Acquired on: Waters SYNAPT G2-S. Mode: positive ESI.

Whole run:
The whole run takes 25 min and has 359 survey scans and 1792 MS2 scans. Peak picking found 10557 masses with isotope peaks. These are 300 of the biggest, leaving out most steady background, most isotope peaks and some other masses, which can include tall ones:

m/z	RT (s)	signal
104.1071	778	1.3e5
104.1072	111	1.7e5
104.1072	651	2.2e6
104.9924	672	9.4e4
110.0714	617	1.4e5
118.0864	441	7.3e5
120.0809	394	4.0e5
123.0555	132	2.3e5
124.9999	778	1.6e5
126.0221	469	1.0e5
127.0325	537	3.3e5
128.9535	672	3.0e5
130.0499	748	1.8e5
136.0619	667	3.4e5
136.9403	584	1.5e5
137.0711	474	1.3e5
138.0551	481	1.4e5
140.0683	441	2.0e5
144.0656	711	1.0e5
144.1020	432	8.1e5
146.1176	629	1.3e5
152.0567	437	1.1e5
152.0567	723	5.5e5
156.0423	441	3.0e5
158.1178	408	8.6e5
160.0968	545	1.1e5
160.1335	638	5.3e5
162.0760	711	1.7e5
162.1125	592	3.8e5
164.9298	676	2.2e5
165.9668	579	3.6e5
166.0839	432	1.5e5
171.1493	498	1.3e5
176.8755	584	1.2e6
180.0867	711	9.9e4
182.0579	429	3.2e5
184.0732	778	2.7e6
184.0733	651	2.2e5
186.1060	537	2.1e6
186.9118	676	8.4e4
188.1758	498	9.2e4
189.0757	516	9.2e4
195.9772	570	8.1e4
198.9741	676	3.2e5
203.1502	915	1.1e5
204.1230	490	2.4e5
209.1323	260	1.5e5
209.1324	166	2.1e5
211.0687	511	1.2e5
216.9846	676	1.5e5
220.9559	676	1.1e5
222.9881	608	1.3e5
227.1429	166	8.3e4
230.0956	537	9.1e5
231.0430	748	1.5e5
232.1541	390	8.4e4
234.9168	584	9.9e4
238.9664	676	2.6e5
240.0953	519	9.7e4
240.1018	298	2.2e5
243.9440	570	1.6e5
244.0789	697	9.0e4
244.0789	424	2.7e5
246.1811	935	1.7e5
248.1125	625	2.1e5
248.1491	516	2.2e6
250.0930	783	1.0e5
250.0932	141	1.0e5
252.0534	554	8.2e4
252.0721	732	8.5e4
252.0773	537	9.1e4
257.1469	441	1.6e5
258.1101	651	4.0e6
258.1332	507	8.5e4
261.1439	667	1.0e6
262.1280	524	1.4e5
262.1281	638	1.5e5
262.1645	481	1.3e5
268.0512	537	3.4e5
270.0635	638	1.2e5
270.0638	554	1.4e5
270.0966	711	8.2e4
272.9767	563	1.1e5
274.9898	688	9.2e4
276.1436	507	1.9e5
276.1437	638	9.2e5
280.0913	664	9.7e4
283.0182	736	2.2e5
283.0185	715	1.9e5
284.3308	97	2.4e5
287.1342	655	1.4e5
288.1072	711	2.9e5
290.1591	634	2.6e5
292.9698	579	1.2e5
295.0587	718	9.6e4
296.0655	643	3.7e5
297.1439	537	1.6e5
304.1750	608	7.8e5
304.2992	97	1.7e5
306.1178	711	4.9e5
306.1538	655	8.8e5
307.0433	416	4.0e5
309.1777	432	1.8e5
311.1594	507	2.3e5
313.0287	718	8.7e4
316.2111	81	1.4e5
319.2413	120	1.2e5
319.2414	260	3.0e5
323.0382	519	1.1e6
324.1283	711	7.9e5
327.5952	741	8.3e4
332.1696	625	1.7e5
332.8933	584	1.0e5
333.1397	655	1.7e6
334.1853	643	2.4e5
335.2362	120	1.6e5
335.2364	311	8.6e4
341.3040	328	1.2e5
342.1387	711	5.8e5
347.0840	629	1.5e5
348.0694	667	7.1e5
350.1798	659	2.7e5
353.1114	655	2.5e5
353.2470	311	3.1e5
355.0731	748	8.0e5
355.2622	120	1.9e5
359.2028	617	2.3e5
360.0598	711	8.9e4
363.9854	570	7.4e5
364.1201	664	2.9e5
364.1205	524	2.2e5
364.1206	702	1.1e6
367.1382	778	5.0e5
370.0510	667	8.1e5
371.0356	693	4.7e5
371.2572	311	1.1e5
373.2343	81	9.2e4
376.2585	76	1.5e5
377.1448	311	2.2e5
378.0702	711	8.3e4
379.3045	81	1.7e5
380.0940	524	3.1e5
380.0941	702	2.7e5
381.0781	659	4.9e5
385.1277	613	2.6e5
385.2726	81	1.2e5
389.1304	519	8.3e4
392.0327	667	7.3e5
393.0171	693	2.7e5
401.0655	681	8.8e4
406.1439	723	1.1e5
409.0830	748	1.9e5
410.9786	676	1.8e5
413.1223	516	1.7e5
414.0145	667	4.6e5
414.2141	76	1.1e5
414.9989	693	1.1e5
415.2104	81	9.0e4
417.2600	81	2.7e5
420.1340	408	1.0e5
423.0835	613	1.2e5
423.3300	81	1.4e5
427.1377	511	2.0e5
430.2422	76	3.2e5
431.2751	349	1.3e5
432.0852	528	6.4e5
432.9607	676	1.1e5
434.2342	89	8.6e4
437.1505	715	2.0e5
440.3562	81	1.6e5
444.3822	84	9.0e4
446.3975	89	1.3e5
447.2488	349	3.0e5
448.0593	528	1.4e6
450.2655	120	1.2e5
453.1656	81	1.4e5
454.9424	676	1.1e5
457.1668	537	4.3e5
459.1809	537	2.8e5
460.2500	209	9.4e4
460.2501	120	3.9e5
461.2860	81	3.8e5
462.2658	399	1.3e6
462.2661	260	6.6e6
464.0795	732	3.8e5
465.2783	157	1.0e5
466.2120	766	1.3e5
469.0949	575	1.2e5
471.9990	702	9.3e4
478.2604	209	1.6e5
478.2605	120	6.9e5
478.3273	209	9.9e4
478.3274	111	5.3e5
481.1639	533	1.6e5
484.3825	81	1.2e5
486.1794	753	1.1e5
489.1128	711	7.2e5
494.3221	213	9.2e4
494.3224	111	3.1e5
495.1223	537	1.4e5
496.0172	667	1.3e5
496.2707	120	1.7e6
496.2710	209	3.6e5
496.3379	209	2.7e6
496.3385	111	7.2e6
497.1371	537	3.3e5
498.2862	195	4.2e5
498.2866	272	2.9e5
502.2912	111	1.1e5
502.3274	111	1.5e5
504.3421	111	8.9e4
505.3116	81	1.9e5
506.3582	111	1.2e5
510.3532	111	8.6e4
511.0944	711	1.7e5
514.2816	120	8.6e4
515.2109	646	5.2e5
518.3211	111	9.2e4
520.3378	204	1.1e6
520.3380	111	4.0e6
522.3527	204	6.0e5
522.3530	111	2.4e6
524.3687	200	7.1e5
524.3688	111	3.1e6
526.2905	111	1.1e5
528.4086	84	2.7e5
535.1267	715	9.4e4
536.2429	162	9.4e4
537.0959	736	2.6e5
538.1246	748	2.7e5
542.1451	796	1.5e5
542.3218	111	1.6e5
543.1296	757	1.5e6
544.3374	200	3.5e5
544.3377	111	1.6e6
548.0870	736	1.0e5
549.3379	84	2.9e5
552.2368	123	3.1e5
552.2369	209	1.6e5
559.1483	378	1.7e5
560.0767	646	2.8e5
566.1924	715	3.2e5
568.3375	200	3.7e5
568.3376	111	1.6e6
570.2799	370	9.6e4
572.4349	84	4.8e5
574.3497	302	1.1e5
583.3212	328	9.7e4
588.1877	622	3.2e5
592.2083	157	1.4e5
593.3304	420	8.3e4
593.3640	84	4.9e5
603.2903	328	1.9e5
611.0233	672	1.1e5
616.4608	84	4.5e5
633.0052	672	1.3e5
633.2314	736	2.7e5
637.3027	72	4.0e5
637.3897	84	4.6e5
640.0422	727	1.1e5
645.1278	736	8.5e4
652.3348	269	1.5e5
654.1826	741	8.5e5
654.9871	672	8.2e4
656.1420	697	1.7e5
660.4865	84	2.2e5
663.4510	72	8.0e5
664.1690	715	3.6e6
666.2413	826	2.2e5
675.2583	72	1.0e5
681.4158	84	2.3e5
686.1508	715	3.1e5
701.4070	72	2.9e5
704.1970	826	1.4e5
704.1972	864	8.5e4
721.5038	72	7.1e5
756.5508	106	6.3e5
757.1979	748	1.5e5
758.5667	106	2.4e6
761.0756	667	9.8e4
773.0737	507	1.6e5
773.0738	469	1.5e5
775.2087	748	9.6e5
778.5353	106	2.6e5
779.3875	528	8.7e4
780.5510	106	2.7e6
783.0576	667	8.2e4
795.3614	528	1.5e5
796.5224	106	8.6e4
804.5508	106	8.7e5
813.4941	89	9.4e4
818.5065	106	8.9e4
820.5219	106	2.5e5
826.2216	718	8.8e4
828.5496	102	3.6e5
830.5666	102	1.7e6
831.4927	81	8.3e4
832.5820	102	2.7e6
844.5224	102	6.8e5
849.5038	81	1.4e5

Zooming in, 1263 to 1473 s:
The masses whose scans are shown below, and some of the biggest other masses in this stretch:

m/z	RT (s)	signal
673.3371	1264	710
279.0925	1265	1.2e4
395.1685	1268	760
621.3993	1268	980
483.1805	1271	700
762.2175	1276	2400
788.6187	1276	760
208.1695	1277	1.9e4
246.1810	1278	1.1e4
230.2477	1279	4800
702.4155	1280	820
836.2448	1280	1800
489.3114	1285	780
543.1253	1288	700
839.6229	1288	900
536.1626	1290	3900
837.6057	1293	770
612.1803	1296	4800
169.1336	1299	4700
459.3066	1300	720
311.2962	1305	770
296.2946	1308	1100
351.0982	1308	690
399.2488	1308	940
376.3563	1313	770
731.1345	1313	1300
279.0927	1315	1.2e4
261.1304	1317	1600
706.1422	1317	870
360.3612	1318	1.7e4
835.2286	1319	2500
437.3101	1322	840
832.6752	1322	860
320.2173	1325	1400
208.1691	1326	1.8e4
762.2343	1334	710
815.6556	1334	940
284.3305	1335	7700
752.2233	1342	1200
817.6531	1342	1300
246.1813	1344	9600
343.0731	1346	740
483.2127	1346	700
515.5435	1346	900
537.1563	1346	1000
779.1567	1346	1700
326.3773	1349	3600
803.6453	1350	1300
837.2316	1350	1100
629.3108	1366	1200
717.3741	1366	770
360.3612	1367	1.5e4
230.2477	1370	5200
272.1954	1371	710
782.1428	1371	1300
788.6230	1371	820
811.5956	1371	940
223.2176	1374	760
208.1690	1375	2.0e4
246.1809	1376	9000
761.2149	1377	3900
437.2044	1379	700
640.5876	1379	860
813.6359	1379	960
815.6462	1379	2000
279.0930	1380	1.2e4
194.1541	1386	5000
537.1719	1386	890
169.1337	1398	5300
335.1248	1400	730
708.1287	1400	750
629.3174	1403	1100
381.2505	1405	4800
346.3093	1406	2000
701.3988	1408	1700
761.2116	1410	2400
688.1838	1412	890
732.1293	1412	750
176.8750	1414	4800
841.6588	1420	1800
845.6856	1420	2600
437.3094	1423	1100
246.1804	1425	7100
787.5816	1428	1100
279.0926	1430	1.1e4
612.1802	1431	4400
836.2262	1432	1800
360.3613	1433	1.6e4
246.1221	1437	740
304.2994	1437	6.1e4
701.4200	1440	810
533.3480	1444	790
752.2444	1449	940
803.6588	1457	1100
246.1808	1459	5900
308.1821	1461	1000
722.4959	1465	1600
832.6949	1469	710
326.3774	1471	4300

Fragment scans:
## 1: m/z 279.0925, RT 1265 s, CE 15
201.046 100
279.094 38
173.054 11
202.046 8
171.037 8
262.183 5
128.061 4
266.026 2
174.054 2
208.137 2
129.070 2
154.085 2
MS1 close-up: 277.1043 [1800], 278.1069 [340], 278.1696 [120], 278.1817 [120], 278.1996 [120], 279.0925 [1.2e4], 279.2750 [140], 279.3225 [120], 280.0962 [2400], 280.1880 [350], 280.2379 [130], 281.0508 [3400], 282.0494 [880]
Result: [M+H]+ of C18H15OP; best candidate, uncertain: Triphenylphosphine oxide, O=P(c1ccccc1)(c1ccccc1)c1ccccc1. A better scan would help confirm this. Estimated probability 0.70.
Assigned peaks: m/z 201.046 C12H10OP+ (loss of C6H6); m/z 279.094 precursor
Candidates for C18H15OP [M+H]+, with the chance of each: Triphenylphosphine oxide, O=P(c1ccccc1)(c1ccccc1)c1ccccc1, p=0.70; not listed, p=0.30

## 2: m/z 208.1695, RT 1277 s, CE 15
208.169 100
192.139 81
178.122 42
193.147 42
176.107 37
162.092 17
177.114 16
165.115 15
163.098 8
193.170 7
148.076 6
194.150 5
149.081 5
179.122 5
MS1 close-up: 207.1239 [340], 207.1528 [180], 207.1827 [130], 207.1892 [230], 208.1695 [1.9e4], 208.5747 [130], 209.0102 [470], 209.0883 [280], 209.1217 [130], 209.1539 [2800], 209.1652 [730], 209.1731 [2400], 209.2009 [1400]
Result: Ion formula probably C13H22NO+. Estimated probability 0.57.
Assigned peaks: m/z 165.115 C10H15NO+•; m/z 178.122 C11H16NO+ (loss of C2H6); m/z 192.139 C12H18NO+ (loss of CH4); m/z 193.147 C12H19NO+•; m/z 208.169 precursor
Candidates for C13H21NO [M+H]+, with the chance of each: CC(C)(C)c1ccc(O)c(C(C)(C)C)n1 (in silico), p=0.13; not listed, p=0.87

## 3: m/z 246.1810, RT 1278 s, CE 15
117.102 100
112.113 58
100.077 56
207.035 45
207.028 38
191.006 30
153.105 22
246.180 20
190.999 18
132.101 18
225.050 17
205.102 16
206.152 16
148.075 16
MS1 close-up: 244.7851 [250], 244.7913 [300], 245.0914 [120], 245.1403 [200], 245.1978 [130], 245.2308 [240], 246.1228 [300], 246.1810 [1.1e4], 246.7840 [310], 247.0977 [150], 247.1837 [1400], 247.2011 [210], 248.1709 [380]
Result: By mass alone: 117.102 C5H13N2O+.

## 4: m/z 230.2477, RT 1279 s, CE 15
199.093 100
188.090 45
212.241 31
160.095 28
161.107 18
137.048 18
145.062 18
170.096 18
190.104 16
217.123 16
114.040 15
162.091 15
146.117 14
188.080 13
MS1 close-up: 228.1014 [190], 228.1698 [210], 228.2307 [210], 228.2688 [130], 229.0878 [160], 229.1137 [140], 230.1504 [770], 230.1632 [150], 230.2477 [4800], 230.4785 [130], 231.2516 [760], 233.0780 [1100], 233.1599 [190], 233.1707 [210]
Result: Ion formula probably C14H32NO+. A better scan would help confirm this. Some main peaks are unassigned, so the spectrum may be mixed.

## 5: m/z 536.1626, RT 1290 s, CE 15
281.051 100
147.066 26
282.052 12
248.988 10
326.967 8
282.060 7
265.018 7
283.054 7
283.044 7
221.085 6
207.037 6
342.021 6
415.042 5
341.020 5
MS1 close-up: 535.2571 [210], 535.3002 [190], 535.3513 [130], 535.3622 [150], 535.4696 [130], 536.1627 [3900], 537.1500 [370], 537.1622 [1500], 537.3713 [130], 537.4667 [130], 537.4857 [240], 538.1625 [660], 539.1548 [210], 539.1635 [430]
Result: Reads as siloxane background ion. Estimated probability 0.95.

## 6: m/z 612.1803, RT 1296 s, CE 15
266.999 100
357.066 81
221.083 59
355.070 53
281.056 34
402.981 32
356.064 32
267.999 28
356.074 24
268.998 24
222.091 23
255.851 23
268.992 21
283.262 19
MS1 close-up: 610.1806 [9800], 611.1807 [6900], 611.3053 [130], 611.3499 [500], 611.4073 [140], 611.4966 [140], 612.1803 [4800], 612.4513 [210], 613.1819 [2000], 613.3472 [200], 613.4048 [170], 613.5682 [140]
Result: Reads as siloxane background ion. A better scan would help confirm this. Estimated probability 0.93.

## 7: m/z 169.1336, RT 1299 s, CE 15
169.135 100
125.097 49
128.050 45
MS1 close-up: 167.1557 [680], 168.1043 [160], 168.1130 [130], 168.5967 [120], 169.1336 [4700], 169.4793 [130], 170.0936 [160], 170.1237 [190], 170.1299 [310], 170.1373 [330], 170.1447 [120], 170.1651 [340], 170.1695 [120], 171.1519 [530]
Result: Ion formula probably C9H17N2O+. A better scan would help confirm this. Estimated probability 0.72.
Assigned peaks: m/z 125.097 C8H13O+ (loss of CH4N2); m/z 169.135 precursor
Candidates for C9H16N2O [M+H]+, with the chance of each: N-Methylloline, CN(C)C1C2CN3CCC(O2)C13, p=0.12; not listed, p=0.88

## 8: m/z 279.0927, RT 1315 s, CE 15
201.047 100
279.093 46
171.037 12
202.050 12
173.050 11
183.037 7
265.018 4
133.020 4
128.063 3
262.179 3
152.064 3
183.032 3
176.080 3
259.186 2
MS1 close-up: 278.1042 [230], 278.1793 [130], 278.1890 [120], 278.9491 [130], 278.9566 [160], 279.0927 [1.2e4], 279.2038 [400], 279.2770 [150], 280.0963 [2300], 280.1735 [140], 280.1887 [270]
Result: [M+H]+ of C18H15OP; best candidate, uncertain: Triphenylphosphine oxide, O=P(c1ccccc1)(c1ccccc1)c1ccccc1. A better scan would help confirm this. Estimated probability 0.69.
Assigned peaks: m/z 201.047 C12H10OP+ (loss of C6H6); m/z 279.093 precursor
Candidates for C18H15OP [M+H]+, with the chance of each: Triphenylphosphine oxide, O=P(c1ccccc1)(c1ccccc1)c1ccccc1, p=0.69; not listed, p=0.31

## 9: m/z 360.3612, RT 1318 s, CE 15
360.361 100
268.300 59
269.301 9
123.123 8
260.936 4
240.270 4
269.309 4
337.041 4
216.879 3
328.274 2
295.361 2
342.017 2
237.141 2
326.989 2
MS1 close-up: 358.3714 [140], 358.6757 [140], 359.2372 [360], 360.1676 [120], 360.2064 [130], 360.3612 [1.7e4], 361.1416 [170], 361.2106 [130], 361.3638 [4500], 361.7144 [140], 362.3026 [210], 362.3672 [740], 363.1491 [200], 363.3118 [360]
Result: Tentatively Cetalkonium, CCCCCCCCCCCCCCCC[N+](C)(C)Cc1ccccc1 or a related isomer (C25H46N, [M]+). Estimated probability 0.56.
Assigned peaks: m/z 268.300 C18H38N+ (loss of C7H8); m/z 360.361 precursor

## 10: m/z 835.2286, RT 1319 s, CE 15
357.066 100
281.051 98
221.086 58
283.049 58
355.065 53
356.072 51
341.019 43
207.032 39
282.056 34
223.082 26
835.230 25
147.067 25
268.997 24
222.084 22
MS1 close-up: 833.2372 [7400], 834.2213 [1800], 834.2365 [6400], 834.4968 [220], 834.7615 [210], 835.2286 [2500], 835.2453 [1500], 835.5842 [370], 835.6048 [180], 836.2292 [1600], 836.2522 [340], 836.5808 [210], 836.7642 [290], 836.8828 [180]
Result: Reads as siloxane background ion. Estimated probability 0.95. The spectrum may be mixed.

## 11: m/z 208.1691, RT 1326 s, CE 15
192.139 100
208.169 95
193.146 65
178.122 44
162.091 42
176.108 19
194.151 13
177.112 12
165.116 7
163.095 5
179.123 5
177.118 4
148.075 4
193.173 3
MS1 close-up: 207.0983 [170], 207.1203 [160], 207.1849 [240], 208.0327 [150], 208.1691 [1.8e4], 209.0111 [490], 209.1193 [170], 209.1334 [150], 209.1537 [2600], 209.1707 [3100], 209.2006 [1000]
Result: Ranked ion formulas (unconfirmed): C13H22NO+ 0.65. Top candidate: [M+H]+ of C13H21NO. Assuming C13H22NO+: assigned product ions: 192.139 C12H18NO+, 178.122 C11H16NO+.

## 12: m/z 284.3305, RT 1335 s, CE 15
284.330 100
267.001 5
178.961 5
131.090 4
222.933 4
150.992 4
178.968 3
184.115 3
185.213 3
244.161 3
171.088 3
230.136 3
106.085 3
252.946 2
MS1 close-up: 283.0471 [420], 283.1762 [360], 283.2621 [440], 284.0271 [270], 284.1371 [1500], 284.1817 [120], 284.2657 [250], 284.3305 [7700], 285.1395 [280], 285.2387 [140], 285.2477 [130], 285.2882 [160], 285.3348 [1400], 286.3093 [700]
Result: Ion formula probably C19H42N+. A better scan would help confirm this.

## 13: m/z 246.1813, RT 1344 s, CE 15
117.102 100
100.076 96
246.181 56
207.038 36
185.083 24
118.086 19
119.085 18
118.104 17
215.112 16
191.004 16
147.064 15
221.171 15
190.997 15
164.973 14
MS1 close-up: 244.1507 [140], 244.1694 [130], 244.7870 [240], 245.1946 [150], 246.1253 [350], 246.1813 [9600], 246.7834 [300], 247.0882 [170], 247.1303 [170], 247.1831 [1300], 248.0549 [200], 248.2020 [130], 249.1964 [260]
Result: By mass alone: 118.086 C5H12NO2+, 117.102 C5H13N2O+, 100.076 C5H10NO+.

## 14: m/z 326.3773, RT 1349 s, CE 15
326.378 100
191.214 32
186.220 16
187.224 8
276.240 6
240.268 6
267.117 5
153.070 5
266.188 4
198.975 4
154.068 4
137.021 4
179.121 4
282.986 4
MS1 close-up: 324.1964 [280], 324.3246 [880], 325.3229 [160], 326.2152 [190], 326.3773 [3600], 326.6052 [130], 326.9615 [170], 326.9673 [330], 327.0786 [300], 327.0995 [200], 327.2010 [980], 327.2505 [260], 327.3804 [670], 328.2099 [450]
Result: Ion formula probably C22H48N+.

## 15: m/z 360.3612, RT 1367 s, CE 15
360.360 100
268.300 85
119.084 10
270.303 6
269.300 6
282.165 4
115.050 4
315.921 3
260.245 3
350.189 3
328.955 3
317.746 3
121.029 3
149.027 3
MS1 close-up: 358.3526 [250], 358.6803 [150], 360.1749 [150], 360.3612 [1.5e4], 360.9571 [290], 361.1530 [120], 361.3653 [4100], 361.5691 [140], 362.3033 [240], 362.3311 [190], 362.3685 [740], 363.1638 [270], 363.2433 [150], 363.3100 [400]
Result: Tentatively Cetalkonium, CCCCCCCCCCCCCCCC[N+](C)(C)Cc1ccccc1 or a related isomer (C25H46N, [M]+). Estimated probability 0.56. Likely class: Benzene and substituted derivatives.
Assigned peaks: m/z 268.300 C18H38N+ (loss of C7H8); m/z 360.360 precursor

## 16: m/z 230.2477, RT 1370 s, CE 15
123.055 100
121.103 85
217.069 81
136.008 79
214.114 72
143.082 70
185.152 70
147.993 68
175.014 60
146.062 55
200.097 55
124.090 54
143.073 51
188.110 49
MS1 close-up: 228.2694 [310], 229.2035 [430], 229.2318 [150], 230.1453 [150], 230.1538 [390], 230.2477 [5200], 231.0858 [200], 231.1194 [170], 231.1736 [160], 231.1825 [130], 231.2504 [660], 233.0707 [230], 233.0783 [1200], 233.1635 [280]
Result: Ion formula probably C14H32NO+. A better scan would help confirm this. Some main peaks are unassigned, so the spectrum may be mixed.

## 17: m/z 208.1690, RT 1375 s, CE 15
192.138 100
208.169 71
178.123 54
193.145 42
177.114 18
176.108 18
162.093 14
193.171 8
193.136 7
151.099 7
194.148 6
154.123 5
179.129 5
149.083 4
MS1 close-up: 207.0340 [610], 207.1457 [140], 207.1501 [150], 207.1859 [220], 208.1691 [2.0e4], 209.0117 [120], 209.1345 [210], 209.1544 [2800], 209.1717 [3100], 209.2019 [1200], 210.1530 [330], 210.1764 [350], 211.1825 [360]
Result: Ion formula probably C13H22NO+. Estimated probability 0.57.
Assigned peaks: m/z 154.123 C9H16NO+ (loss of C4H6); m/z 178.123 C11H16NO+ (loss of C2H6); m/z 192.138 C12H18NO+ (loss of CH4); m/z 193.145 C12H19NO+•; m/z 208.169 precursor
Candidates for C13H21NO [M+H]+, with the chance of each: CC(C)(C)c1ccc(O)c(C(C)(C)C)n1 (in silico), p=0.13; not listed, p=0.87

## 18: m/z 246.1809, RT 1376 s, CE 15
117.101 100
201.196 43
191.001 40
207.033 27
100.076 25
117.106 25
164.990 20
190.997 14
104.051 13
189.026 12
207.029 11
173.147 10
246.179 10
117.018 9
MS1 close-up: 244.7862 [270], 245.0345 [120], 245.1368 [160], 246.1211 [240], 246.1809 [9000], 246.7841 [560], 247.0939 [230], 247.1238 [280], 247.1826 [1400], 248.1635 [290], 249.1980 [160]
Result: By mass alone: 100.076 C5H10NO+.

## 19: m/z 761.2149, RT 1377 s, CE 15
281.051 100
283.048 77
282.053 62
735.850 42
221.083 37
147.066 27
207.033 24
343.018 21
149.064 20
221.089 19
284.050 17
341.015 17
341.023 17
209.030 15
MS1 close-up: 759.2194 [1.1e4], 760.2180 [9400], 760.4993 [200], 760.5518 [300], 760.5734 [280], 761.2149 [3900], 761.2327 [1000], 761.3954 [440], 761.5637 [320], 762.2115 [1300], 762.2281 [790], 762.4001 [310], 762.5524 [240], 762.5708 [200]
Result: Reads as siloxane background ion. Estimated probability 0.95. The spectrum may be mixed.

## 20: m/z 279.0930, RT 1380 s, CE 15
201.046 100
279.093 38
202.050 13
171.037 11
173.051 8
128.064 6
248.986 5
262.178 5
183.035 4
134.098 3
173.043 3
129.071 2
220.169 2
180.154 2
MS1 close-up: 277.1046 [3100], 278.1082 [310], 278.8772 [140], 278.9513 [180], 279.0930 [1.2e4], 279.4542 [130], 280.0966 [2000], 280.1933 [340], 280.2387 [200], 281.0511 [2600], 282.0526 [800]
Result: [M+H]+ of C18H15OP; best candidate, uncertain: Triphenylphosphine oxide, O=P(c1ccccc1)(c1ccccc1)c1ccccc1. Estimated probability 0.52. Likely class: Benzene and substituted derivatives. A better scan would help confirm this.
Assigned peaks: m/z 201.046 C12H10OP+ (loss of C6H6); m/z 279.093 precursor
Candidates for C18H15OP [M+H]+, with the chance of each: Triphenylphosphine oxide, O=P(c1ccccc1)(c1ccccc1)c1ccccc1, p=0.52; not listed, p=0.48

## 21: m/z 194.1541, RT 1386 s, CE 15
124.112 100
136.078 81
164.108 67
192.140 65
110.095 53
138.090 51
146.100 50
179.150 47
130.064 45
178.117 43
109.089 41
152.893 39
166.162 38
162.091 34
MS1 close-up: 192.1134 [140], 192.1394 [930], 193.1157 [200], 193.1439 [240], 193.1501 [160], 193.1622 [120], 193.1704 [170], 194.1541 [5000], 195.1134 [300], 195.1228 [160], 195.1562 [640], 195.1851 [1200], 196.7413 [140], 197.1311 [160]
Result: Ion formula C12H20NO+; adduct and structure open. A better scan would help confirm this. Some main peaks are unassigned, so the spectrum may be mixed.

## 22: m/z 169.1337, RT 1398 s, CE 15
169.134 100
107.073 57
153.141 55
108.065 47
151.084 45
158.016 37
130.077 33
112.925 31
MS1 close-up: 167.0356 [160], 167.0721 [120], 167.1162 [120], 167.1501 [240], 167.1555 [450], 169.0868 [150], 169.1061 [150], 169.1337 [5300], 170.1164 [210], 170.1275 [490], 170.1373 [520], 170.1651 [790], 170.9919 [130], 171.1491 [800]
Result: Ion formula C9H17N2O+; adduct and structure open. A better scan would help confirm this. Some main peaks are unassigned, so the spectrum may be mixed.

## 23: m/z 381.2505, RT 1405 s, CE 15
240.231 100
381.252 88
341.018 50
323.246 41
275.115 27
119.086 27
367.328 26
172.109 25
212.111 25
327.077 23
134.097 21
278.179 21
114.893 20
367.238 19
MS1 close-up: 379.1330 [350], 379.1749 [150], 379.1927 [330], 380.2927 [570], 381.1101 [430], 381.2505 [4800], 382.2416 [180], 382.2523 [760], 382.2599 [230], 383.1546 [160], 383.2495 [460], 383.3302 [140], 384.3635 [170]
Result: By mass alone: 119.086 C9H11+.

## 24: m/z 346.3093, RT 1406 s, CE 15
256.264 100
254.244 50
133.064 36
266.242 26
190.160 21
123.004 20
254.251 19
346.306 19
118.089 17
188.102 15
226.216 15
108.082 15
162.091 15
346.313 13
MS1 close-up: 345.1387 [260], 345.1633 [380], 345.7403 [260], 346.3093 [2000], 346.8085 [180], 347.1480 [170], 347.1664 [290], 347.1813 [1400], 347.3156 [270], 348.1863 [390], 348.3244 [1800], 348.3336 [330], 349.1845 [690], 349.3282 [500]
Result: Ion formula probably C23H40NO+. Some main peaks are unassigned, so the spectrum may be mixed. The spectrum may be mixed.

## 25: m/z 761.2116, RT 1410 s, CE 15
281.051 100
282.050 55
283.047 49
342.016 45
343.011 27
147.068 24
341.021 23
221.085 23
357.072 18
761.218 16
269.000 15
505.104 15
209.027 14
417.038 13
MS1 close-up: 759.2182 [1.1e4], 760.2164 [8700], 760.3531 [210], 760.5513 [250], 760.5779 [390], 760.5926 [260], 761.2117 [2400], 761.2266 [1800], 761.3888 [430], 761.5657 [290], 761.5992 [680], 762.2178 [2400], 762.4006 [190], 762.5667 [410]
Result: Reads as siloxane background ion. A better scan would help confirm this. Estimated probability 0.93. The spectrum may be mixed.

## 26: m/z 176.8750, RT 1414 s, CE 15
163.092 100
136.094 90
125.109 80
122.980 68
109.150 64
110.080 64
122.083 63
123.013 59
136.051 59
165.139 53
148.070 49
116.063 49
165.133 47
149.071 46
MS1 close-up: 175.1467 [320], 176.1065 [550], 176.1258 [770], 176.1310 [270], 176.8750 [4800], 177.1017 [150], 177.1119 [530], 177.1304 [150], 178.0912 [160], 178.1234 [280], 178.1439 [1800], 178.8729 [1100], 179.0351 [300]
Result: Not annotated.

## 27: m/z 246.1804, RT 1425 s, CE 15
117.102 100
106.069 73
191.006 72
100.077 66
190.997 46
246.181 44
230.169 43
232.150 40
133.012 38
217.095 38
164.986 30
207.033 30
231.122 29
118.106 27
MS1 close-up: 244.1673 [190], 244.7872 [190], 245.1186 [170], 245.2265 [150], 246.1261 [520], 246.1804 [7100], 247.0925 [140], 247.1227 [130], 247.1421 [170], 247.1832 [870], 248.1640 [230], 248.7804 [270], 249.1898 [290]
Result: By mass alone: 117.102 C5H13N2O+.

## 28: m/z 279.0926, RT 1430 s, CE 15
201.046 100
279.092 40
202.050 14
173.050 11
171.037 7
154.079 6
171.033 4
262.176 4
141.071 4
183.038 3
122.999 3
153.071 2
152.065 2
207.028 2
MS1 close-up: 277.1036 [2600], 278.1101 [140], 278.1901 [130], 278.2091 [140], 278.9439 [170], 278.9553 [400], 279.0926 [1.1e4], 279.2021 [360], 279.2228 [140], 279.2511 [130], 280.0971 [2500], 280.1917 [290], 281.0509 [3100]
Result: [M+H]+ of C18H15OP; best candidate, uncertain: Triphenylphosphine oxide, O=P(c1ccccc1)(c1ccccc1)c1ccccc1. Estimated probability 0.70. Likely class: Benzene and substituted derivatives. A better scan would help confirm this.
Assigned peaks: m/z 201.046 C12H10OP+ (loss of C6H6); m/z 279.092 precursor
Candidates for C18H15OP [M+H]+, with the chance of each: Triphenylphosphine oxide, O=P(c1ccccc1)(c1ccccc1)c1ccccc1, p=0.70; not listed, p=0.30

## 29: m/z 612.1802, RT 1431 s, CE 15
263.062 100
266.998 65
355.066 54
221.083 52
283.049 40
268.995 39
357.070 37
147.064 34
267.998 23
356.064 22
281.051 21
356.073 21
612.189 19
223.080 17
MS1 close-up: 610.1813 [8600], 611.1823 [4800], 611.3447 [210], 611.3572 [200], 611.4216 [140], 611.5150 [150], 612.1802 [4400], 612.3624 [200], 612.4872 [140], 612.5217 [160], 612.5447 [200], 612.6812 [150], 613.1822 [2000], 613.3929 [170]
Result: Reads as siloxane background ion. A better scan would help confirm this. Estimated probability 0.93.

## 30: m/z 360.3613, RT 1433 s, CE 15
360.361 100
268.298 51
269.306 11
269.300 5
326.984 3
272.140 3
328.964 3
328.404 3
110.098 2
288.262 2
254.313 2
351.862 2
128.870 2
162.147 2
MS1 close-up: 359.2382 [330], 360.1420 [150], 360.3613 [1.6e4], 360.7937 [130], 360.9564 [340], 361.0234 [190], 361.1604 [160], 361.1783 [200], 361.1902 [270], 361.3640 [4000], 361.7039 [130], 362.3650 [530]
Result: Ion formula C25H46N+; adduct and structure open. A better scan would help confirm this.

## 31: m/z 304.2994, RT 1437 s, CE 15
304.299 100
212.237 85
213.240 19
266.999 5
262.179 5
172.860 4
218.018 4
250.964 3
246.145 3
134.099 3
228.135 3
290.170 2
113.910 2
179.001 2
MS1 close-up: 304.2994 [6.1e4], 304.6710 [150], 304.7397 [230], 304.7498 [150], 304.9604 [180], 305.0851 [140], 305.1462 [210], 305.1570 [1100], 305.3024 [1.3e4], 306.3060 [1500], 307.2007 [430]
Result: Tentatively Benzododecinium, CCCCCCCCCCCC[N+](C)(C)Cc1ccccc1 or a related isomer (C21H38N, [M]+). Estimated probability 0.56.
Assigned peaks: m/z 212.237 C14H30N+ (loss of C7H8); m/z 304.299 precursor

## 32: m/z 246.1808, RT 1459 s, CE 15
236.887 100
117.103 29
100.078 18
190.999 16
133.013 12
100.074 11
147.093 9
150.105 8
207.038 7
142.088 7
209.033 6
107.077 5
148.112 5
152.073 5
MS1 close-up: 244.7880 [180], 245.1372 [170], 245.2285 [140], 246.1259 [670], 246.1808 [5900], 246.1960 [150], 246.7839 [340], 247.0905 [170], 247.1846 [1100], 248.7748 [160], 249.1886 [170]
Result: By mass alone: 117.103 C5H13N2O+.

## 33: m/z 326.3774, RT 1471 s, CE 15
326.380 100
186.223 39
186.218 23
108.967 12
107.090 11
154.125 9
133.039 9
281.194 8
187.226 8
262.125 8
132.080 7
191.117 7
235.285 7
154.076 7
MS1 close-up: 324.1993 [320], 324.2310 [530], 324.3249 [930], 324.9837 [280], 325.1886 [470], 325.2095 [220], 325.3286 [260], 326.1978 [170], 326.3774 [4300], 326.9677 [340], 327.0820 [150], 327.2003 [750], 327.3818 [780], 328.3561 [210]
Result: Not annotated.

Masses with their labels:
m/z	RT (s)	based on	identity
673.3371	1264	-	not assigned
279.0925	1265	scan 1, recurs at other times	tentatively Triphenylphosphine oxide, C18H15OP [M+H]+, usually a lab contaminant (perhaps background, or a peak's tail)
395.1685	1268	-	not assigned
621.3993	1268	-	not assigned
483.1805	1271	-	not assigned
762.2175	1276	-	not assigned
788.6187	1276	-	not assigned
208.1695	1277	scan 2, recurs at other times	tentatively C13H22NO+ (perhaps background, or a peak's tail)
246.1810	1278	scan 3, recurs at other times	not assigned (perhaps background, or a peak's tail)
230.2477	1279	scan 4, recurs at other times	tentatively C14H32NO+ (the spectrum may be mixed) (perhaps background, or a peak's tail)
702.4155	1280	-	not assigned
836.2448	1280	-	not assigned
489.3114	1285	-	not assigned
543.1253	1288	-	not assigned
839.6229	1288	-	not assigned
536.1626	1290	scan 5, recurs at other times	probably a siloxane background ion (perhaps background, or a peak's tail)
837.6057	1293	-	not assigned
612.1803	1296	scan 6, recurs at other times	probably a siloxane background ion (perhaps background, or a peak's tail)
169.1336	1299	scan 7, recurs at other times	tentatively C9H17N2O+ (perhaps background, or a peak's tail)
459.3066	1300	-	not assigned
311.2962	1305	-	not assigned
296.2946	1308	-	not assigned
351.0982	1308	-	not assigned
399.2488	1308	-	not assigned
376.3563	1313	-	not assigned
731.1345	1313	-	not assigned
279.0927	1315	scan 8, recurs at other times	tentatively Triphenylphosphine oxide, C18H15OP [M+H]+, usually a lab contaminant (perhaps background, or a peak's tail)
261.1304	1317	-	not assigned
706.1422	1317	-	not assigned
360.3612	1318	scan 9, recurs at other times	tentatively Cetalkonium or an isomer, C25H46N [M]+, usually a lab contaminant (perhaps background, or a peak's tail)
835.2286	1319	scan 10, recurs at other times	probably a siloxane background ion (perhaps background, or a peak's tail)
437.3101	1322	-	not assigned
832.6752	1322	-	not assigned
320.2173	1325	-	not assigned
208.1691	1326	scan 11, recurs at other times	not assigned (perhaps background, or a peak's tail)
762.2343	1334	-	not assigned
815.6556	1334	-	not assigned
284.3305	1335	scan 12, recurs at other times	tentatively C19H42N+ (perhaps background, or a peak's tail)
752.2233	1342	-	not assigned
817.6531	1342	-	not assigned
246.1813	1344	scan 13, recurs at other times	not assigned (perhaps background, or a peak's tail)
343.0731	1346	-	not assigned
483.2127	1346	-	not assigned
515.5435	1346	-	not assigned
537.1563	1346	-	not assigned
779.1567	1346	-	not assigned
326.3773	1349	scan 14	tentatively C22H48N+
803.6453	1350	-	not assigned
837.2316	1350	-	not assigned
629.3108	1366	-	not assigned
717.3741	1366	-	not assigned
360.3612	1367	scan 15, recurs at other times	tentatively Cetalkonium or an isomer, C25H46N [M]+, usually a lab contaminant (perhaps background, or a peak's tail)
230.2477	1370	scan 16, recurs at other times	tentatively C14H32NO+ (the spectrum may be mixed) (perhaps background, or a peak's tail)
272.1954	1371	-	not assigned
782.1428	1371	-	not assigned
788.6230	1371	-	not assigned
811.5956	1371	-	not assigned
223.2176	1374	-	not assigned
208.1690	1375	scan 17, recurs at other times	tentatively C13H22NO+ (perhaps background, or a peak's tail)
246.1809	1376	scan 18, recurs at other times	not assigned (perhaps background, or a peak's tail)
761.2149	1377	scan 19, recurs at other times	probably a siloxane background ion (perhaps background, or a peak's tail)
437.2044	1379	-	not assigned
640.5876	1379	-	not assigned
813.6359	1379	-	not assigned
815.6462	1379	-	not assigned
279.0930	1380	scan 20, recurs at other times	tentatively Triphenylphosphine oxide, C18H15OP [M+H]+, usually a lab contaminant (perhaps background, or a peak's tail)
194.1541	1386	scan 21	probably C12H20NO+ (the spectrum may be mixed)
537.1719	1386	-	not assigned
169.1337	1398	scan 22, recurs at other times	probably C9H17N2O+ (the spectrum may be mixed) (perhaps background, or a peak's tail)
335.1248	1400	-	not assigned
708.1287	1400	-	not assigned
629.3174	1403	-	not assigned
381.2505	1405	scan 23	not assigned
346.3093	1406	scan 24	tentatively C23H40NO+ (the spectrum may be mixed)
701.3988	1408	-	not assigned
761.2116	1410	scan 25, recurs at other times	probably a siloxane background ion (perhaps background, or a peak's tail)
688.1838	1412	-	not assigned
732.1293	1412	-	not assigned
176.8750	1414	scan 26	not assigned
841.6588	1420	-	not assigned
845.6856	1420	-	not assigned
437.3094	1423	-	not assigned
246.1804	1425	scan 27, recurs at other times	not assigned (perhaps background, or a peak's tail)
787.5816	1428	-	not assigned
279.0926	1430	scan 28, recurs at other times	tentatively Triphenylphosphine oxide, C18H15OP [M+H]+, usually a lab contaminant (perhaps background, or a peak's tail)
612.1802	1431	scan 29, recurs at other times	probably a siloxane background ion (perhaps background, or a peak's tail)
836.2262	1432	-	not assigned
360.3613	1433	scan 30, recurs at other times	probably C25H46N+ (perhaps background, or a peak's tail)
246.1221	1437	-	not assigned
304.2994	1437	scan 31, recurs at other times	tentatively Benzododecinium or an isomer, C21H38N [M]+, usually a lab contaminant (perhaps background, or a peak's tail)
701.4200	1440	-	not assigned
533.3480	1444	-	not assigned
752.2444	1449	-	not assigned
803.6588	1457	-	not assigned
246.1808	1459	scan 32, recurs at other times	not assigned (perhaps background, or a peak's tail)
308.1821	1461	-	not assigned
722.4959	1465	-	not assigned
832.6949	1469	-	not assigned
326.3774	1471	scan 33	not assigned